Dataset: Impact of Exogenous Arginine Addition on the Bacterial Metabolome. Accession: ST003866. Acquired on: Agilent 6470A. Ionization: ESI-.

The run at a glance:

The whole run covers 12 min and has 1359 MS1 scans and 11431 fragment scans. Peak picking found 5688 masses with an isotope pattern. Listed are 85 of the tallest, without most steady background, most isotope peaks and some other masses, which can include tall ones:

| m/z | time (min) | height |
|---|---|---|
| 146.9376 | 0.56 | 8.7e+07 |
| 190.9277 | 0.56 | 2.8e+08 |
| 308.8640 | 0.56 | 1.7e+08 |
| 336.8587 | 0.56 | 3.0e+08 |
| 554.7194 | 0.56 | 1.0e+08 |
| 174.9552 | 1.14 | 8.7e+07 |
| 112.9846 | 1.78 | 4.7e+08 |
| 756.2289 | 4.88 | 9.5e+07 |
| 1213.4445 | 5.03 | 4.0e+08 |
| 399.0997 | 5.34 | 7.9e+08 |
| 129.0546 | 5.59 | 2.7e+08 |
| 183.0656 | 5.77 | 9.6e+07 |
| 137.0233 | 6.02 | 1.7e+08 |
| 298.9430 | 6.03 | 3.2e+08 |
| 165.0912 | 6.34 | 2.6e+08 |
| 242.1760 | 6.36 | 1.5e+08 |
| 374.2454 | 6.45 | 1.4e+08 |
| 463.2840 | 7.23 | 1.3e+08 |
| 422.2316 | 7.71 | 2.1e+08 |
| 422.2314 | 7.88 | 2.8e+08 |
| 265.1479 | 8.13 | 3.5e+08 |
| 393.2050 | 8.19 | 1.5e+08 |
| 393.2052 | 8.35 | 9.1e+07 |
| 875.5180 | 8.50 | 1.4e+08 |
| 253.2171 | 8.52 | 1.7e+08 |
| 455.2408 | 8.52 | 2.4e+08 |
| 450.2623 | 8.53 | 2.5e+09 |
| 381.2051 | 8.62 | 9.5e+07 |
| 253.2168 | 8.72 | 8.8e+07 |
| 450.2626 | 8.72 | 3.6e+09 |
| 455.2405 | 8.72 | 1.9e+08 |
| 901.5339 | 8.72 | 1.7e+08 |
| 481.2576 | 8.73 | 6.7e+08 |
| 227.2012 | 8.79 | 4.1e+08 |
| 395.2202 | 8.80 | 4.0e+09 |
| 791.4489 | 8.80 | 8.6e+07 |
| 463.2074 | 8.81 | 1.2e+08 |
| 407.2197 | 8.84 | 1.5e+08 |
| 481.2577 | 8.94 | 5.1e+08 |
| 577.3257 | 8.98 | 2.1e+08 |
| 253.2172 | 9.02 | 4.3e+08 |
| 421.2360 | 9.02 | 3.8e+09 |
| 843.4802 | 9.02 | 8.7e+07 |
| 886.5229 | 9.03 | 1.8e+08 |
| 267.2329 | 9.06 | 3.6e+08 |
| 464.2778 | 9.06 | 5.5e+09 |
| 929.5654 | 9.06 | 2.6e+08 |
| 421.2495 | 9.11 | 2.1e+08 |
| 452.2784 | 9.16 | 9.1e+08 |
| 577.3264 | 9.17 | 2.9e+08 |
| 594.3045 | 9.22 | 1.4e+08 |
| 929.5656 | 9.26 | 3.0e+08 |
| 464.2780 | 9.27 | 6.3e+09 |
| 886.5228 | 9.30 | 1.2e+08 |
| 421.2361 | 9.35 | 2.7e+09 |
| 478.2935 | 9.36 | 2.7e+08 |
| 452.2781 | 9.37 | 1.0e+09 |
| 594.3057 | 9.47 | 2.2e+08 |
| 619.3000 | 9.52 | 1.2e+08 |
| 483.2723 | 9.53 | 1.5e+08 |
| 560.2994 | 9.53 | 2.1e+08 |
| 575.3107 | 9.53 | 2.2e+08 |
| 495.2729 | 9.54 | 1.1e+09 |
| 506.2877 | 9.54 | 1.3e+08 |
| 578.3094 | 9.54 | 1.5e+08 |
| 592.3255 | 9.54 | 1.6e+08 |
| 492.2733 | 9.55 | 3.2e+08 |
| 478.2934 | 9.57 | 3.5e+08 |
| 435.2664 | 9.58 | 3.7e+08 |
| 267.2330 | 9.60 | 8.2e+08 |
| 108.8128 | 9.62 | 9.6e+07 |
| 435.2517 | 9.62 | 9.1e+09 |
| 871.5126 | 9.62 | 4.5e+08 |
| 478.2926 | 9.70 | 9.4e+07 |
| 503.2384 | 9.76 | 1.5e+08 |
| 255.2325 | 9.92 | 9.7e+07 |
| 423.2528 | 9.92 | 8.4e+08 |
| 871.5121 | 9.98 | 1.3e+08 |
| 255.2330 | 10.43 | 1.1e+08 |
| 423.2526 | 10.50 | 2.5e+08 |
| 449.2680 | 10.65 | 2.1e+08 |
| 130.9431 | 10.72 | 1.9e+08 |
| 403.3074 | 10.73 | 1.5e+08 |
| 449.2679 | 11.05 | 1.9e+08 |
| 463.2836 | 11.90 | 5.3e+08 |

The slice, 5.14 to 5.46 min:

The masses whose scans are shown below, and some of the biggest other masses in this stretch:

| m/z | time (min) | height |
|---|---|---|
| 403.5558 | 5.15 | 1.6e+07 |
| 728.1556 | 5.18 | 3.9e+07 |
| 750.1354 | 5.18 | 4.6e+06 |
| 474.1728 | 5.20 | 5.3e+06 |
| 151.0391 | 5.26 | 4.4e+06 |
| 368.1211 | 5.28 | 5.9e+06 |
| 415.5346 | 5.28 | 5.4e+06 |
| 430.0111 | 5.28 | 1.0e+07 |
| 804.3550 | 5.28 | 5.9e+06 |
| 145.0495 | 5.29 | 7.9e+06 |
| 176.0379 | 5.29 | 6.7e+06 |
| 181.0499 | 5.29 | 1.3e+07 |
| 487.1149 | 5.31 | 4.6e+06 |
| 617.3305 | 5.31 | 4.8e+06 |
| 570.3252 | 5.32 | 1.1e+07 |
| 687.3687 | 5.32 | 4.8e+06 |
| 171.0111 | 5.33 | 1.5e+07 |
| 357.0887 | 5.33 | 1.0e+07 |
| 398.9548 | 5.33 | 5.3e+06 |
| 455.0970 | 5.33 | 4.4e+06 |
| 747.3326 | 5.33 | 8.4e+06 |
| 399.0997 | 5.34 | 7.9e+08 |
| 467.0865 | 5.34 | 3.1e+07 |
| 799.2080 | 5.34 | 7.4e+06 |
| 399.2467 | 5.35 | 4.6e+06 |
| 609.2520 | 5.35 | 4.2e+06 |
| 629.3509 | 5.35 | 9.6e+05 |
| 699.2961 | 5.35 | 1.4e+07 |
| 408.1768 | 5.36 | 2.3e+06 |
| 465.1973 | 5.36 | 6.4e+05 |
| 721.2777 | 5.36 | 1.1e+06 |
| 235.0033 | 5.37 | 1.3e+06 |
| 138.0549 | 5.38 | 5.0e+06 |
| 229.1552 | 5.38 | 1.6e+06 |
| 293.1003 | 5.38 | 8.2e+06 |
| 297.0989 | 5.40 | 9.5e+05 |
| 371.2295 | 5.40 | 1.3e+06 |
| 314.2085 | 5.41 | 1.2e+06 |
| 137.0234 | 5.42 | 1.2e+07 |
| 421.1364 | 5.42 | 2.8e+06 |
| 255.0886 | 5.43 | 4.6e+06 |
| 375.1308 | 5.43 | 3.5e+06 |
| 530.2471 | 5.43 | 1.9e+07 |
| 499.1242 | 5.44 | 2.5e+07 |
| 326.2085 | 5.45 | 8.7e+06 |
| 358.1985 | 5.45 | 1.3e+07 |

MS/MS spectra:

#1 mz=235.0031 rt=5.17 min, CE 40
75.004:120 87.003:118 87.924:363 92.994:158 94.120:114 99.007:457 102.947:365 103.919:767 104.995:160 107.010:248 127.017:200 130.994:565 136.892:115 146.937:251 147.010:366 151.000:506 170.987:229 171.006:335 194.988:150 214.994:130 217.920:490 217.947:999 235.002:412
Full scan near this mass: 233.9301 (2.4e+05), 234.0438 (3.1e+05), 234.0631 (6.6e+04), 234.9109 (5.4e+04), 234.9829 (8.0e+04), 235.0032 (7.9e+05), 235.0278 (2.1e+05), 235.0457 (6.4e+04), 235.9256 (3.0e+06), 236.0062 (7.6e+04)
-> Ion formula probably C6H4F5O4-. A better scan would help confirm this. Much of the strong signal is not assigned to this ion.

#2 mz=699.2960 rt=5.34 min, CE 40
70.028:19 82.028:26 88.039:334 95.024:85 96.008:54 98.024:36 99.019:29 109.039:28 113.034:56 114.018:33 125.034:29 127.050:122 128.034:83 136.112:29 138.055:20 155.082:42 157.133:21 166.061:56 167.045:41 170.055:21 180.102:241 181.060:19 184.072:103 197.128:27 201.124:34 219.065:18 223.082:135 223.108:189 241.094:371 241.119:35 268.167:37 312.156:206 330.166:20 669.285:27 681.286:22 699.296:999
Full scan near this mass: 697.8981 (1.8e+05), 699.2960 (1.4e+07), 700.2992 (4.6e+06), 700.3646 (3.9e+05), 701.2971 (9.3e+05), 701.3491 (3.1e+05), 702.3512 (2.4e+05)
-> Not annotated.

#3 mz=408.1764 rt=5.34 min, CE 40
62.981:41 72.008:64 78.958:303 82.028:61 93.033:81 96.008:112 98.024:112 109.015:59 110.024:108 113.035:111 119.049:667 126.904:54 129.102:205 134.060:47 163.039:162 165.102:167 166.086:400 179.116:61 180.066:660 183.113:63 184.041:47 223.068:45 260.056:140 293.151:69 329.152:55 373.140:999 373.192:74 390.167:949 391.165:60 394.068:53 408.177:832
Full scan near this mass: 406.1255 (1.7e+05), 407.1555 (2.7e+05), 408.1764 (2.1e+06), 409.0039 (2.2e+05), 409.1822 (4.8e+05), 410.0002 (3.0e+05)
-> [M-H]- of C19H27N3O7; a weak lead is Asp-Ile-Tyr, CCC(C)C(NC(=O)C(N)CC(=O)O)C(=O)NC(Cc1ccc(O)cc1)C(=O)O or something close to it. Confidence 0.51. Likely class: Polypeptides.
Fragment ions:
  408.177 C19H26N3O7- (precursor)
  390.167 C19H24N3O6- loss of H2O
  373.140 C19H21N2O6- loss of H2O + NH3
  260.056 C13H10NO5- loss of C6H16N2O2
  183.113 C9H15N2O2-
  180.066 C9H10NO3-
  166.086 C9H12NO2-
  165.102 C9H13N2O-
  163.039 C9H7O3-
  134.060 C8H8NO-
  129.102 C6H13N2O-
  119.049 C8H7O-
  113.035 C4H5N2O2-
  110.024 C5H4NO2-
  98.024 C4H4NO2-
  96.008 C4H2NO2-
  93.033 C6H5O-
  82.028 C4H4NO-
  72.008 C2H2NO2-
Candidates for C19H27N3O7 [M-H]-, with the chance of each:
  0.10 Asp-Ile-Tyr, CCC(C)C(NC(=O)C(N)CC(=O)O)C(=O)NC(Cc1ccc(O)cc1)C(=O)O
  0.06 Asp-Leu-Tyr, CC(C)CC(NC(=O)C(N)CC(=O)O)C(=O)NC(Cc1ccc(O)cc1)C(=O)O
  0.84 something else

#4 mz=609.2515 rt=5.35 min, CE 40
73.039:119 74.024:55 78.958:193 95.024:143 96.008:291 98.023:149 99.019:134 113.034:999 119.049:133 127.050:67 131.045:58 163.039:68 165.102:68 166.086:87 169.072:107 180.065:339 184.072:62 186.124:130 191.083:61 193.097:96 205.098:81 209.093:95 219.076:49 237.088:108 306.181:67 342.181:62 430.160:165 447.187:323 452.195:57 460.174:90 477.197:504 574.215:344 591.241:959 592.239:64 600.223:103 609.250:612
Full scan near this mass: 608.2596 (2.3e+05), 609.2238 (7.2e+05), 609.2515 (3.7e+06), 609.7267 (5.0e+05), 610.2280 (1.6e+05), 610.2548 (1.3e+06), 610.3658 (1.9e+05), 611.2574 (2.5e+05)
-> No confident match or formula.

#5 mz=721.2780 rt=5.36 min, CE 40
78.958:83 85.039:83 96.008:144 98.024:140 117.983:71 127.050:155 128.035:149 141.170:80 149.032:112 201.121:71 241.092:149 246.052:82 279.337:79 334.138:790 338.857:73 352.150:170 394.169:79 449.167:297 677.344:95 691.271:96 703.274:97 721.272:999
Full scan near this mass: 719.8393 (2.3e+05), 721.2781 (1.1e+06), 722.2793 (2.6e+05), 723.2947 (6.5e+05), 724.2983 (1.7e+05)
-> Not annotated.

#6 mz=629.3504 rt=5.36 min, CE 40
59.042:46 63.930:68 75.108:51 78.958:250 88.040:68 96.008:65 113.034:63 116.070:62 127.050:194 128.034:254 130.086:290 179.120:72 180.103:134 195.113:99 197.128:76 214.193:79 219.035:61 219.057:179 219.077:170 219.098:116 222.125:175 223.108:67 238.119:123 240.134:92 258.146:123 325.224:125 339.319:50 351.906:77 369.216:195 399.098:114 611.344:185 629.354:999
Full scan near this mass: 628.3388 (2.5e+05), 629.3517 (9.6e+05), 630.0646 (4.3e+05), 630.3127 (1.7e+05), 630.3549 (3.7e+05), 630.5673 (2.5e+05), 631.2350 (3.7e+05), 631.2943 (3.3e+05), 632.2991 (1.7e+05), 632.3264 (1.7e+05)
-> Unassigned.

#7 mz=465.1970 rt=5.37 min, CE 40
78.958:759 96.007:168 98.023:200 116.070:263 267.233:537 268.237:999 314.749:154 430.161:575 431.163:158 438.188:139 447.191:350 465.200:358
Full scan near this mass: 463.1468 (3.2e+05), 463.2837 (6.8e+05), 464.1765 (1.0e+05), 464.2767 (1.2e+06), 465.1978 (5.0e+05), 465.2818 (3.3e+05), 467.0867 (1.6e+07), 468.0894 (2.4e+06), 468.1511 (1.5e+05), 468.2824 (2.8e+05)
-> No annotation.

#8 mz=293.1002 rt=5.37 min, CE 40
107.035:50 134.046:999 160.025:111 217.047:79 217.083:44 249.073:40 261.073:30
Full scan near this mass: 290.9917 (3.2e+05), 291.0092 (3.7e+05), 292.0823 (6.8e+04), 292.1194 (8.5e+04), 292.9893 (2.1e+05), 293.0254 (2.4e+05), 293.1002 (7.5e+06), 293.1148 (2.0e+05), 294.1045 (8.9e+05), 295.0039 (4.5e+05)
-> C11H13N6O4-; most likely C11H14N6O4 as [M-H]-. No structure assigned. Confidence 0.96. Likely class: Carboxylic acids and derivatives.
Fragment ions:
  249.073 C9H9N6O3- loss of C2H4O
  217.083 C9H9N6O- loss of C2H4O3
  217.047 C8H5N6O2- loss of C3H8O2
  134.046 C5H4N5- loss of C6H9NO4
Candidates for C11H14N6O4 [M-H]-, with the chance of each:
  0.22 COC(=O)C(NC(=O)Nc1ncnc2nc[nH]c12)C(C)O (in silico)
  0.78 something else

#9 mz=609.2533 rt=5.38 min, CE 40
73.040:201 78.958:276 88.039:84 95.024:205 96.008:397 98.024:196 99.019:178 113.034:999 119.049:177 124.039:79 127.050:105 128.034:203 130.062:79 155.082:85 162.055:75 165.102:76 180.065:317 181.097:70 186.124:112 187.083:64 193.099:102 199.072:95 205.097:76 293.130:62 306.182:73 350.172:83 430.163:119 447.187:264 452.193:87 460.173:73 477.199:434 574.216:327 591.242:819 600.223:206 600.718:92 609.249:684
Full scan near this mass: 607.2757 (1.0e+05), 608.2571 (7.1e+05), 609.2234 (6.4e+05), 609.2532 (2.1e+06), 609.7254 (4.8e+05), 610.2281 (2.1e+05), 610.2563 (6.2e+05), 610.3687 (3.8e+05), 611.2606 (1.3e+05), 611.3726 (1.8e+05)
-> Mass differences fit H2O to 591.242.

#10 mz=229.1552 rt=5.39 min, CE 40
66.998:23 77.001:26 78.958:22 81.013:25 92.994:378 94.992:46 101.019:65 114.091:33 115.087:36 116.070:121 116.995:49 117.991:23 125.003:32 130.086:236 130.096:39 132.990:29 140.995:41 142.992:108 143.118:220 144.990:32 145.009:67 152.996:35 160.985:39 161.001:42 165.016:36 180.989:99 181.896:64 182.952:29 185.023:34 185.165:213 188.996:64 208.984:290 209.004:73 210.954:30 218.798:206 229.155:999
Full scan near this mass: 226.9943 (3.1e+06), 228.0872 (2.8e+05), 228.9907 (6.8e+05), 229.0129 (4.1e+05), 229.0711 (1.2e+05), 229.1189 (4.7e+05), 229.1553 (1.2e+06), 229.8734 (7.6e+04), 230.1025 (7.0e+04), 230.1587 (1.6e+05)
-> Ion formula probably C11H21N2O3-. A better scan would help confirm this. The spectrum may be mixed.

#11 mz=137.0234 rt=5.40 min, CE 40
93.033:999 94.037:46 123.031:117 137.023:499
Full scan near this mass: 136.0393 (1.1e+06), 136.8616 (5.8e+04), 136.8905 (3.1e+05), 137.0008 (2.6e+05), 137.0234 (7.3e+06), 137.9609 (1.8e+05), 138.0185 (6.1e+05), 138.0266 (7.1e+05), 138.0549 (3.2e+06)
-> C7H5O3-; most likely C7H6O3 as [M-H]-. No structure assigned. Confidence 0.99.
Fragment ions:
  137.023 C7H5O3- (precursor)
  93.033 C6H5O- loss of CO2
Candidates for C7H6O3 [M-H]-, with the chance of each:
  0.48 4-Hydroxybenzoic acid, O=C(O)c1ccc(O)cc1
  0.15 Salicylic acid, O=C(O)c1ccccc1O
  0.03 3-oxocyclohexa-1,4-diene-1-carboxylic acid, O=C1C=CCC(C(=O)O)=C1
  0.34 something else

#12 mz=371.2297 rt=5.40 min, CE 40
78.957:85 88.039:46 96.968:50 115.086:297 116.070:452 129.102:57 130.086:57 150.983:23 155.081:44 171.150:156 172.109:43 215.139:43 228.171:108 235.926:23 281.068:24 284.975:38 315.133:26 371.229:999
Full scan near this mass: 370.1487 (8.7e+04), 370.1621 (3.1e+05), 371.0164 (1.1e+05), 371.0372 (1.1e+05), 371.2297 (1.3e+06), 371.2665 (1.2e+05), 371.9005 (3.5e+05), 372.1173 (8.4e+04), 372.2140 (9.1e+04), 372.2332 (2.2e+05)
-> C17H31N4O5-; most likely C17H32N4O5 as [M-H]-. No structure assigned. Confidence 0.99.
Fragment ions:
  371.229 C17H31N4O5- (precursor)
  228.171 C11H22N3O2- loss of C6H9NO3
  215.139 C10H19N2O3- loss of C7H12N2O2
  172.109 C7H14N3O2- loss of C10H17NO3
  171.150 C9H19N2O-
  155.081 C7H11N2O2-
  130.086 C6H12NO2-
  129.102 C6H13N2O-
  116.070 C5H10NO2-
  115.086 C5H11N2O-
Candidates for C17H32N4O5 [M-H]-, with the chance of each:
  0.11 CC(C)C(N)C(=O)NCC(=O)NC(C(=O)NC(C(=O)O)C(C)C)C(C)C (in silico)
  0.89 something else

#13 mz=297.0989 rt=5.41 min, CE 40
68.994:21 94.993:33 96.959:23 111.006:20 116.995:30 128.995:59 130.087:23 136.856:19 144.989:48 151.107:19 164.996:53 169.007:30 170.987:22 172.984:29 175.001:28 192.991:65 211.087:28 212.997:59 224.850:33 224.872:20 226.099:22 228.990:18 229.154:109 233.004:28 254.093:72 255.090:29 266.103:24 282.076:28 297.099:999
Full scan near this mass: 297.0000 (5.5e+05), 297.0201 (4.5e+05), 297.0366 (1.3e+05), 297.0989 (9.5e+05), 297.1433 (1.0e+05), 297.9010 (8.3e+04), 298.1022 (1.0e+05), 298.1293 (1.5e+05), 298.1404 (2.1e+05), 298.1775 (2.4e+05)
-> Mass differences fit HNCO to 254.093. The spectrum may be mixed.

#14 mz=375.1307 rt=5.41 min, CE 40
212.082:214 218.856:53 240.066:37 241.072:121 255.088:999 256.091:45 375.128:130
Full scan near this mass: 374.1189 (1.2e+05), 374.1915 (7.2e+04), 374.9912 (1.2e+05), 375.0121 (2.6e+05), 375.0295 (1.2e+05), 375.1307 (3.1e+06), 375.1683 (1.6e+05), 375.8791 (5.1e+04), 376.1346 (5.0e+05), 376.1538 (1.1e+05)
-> Level 2: Riboflavin | C17H20N4O6 | [M-H]- | Cc1cc2nc3c(=O)[nH]c(=O)nc-3n(CC(O)C(O)C(O)CO)c2cc1C.
Fragment ions:
  375.128 C17H19N4O6- (precursor)
  241.072 C12H9N4O2- from *n1c2nc(=O)[nH]c(=O)c-2nc2cc(C)c(C)cc21
  240.066 C14H10NO3- loss of C3H9N3O3
  212.082 C12H10N3O- loss of C5H9NO5

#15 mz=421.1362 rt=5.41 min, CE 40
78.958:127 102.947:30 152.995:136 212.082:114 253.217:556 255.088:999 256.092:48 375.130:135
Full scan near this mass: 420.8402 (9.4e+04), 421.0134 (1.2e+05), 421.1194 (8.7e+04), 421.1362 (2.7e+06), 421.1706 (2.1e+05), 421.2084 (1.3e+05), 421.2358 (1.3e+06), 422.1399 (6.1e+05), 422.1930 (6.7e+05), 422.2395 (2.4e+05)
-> Elutes with scan 14, and together they fit one molecule, C17H20N4O6, as [M-H]- there and [M+HCOO]- here. The ion is then C18H21N4O8-.
Fragment ions:
  375.130 C17H19N4O6- loss of CH2O2
  212.082 C12H10N3O-

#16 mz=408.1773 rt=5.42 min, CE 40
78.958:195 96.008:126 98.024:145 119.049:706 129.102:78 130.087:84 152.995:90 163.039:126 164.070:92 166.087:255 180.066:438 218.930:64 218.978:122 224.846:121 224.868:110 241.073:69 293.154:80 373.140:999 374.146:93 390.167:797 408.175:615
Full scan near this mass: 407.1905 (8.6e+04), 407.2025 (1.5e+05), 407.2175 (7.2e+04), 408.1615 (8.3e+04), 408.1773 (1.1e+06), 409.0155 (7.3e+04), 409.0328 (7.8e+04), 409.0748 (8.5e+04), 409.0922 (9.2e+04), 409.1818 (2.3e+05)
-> Ion formula C19H26N3O7-; adduct and structure open. Confidence 1.00.
Fragment ions:
  408.175 C19H26N3O7- (precursor)
  390.167 C19H24N3O6- loss of H2O
  373.140 C19H21N2O6- loss of H2O + NH3
  180.066 C9H10NO3-
  166.087 C9H12NO2-
  164.070 C9H10NO2-
  163.039 C9H7O3-
  130.087 C6H12NO2-
  129.102 C6H13N2O-
  119.049 C8H7O-
  98.024 C4H4NO2-
  96.008 C4H2NO2-

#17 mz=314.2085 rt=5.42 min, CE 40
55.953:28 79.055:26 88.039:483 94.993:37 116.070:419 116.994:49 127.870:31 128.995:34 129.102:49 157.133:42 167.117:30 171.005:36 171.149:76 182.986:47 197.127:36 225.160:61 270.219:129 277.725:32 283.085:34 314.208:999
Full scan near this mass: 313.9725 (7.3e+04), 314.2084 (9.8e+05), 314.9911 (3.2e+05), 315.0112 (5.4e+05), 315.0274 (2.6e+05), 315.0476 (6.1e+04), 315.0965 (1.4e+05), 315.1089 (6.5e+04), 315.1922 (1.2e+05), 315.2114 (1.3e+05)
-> C15H28N3O4-; most likely C15H29N3O4 as [M-H]-. No structure assigned. Confidence 0.94.
Fragment ions:
  314.208 C15H28N3O4- (precursor)
  270.219 C14H28N3O2- loss of CO2
  225.160 C12H21N2O2- loss of C3H7NO2
  197.127 C10H17N2O2- loss of C5H11NO2
  171.149 C9H19N2O- loss of C6H9NO3
  167.117 C9H15N2O- loss of C6H13NO3
  157.133 C8H17N2O- loss of C7H11NO3
  129.102 C6H13N2O- loss of C9H15NO3
  116.994 C2HN2O4- loss of C13H27N
  116.070 C5H10NO2- loss of C10H18N2O2
  88.039 C3H6NO2-
  79.055 C6H7-
Candidates for C15H29N3O4 [M-H]-, with the chance of each:
  0.48 CC(C)C(N)C(=O)NC(C(=O)NC(C(=O)O)C(C)C)C(C)C
  0.52 something else

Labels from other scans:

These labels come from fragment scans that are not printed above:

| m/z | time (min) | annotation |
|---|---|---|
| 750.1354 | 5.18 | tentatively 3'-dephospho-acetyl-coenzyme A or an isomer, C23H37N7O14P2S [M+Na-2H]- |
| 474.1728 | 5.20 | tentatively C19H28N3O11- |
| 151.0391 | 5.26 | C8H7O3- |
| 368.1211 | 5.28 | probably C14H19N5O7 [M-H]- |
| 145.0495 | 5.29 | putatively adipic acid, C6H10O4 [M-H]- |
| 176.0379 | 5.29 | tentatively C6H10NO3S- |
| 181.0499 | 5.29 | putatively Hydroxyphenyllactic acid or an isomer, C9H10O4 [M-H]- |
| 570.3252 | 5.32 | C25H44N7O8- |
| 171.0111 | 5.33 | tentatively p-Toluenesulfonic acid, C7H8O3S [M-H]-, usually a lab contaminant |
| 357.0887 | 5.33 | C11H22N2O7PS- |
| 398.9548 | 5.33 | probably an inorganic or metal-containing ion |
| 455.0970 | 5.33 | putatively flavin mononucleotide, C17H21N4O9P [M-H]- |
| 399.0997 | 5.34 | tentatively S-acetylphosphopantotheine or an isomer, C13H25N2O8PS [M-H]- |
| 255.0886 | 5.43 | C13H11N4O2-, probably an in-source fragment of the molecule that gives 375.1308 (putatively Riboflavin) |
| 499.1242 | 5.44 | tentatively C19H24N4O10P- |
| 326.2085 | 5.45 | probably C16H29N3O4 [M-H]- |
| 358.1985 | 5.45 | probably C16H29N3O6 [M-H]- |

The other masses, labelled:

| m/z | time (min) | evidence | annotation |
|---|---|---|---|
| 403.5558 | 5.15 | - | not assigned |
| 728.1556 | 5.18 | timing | probably [M-H]- of the molecule that gives 750.1354 (tentatively 3'-dephospho-acetyl-coenzyme A or an isomer) |
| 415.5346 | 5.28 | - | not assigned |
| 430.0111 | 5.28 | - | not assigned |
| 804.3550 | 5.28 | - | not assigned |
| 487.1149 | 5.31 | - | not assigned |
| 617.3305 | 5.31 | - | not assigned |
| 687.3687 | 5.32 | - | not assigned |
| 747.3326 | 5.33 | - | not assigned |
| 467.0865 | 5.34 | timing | probably [M-H+HCOONa]- of the molecule that gives 399.0997 (tentatively S-acetylphosphopantotheine or an isomer) |
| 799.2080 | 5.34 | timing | probably [2M-H]- of the molecule that gives 399.0997 (tentatively S-acetylphosphopantotheine or an isomer) |
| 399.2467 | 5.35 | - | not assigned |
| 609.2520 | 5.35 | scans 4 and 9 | not assigned |
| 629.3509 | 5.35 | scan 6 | not assigned |
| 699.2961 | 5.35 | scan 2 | not assigned |
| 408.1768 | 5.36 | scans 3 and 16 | tentatively Asp-Ile-Tyr or an isomer, C19H27N3O7 [M-H]- |
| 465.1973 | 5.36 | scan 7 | not assigned |
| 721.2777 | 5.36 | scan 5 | not assigned |
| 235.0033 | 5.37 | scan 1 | tentatively C6H4F5O4- (the spectrum may be mixed) |
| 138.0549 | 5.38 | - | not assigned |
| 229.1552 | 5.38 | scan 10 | tentatively C11H21N2O3- (the spectrum may be mixed) |
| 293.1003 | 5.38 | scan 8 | probably C11H14N6O4 [M-H]- |
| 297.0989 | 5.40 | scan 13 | not assigned |
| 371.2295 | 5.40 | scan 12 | probably C17H32N4O5 [M-H]- |
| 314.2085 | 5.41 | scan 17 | probably C15H29N3O4 [M-H]- |
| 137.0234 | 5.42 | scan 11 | probably C7H6O3 [M-H]- |
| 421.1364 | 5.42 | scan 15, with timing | probably [M+HCOO]- of the molecule that gives 375.1308 (putatively Riboflavin) |
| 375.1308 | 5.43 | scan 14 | putatively Riboflavin, C17H20N4O6 [M-H]- |
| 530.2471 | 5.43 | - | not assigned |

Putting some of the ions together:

- At 5.18 min, 2 masses probably come from one molecule, tentatively 3'-dephospho-acetyl-coenzyme A or an isomer (C23H37N7O14P2S): 750.1354 [M+Na-2H]- and 728.1556 [M-H]-.
- At 5.34 min, 3 masses probably come from one molecule, tentatively S-acetylphosphopantotheine or an isomer (C13H25N2O8PS): 399.0997 [M-H]-, 467.0865 [M-H+HCOONa]- and 799.2080 [2M-H]-.
- At 5.43 min, 3 masses probably come from one molecule, putatively Riboflavin (C17H20N4O6): 375.1308 [M-H]-, 421.1364 [M+HCOO]- and 255.0886 fragment.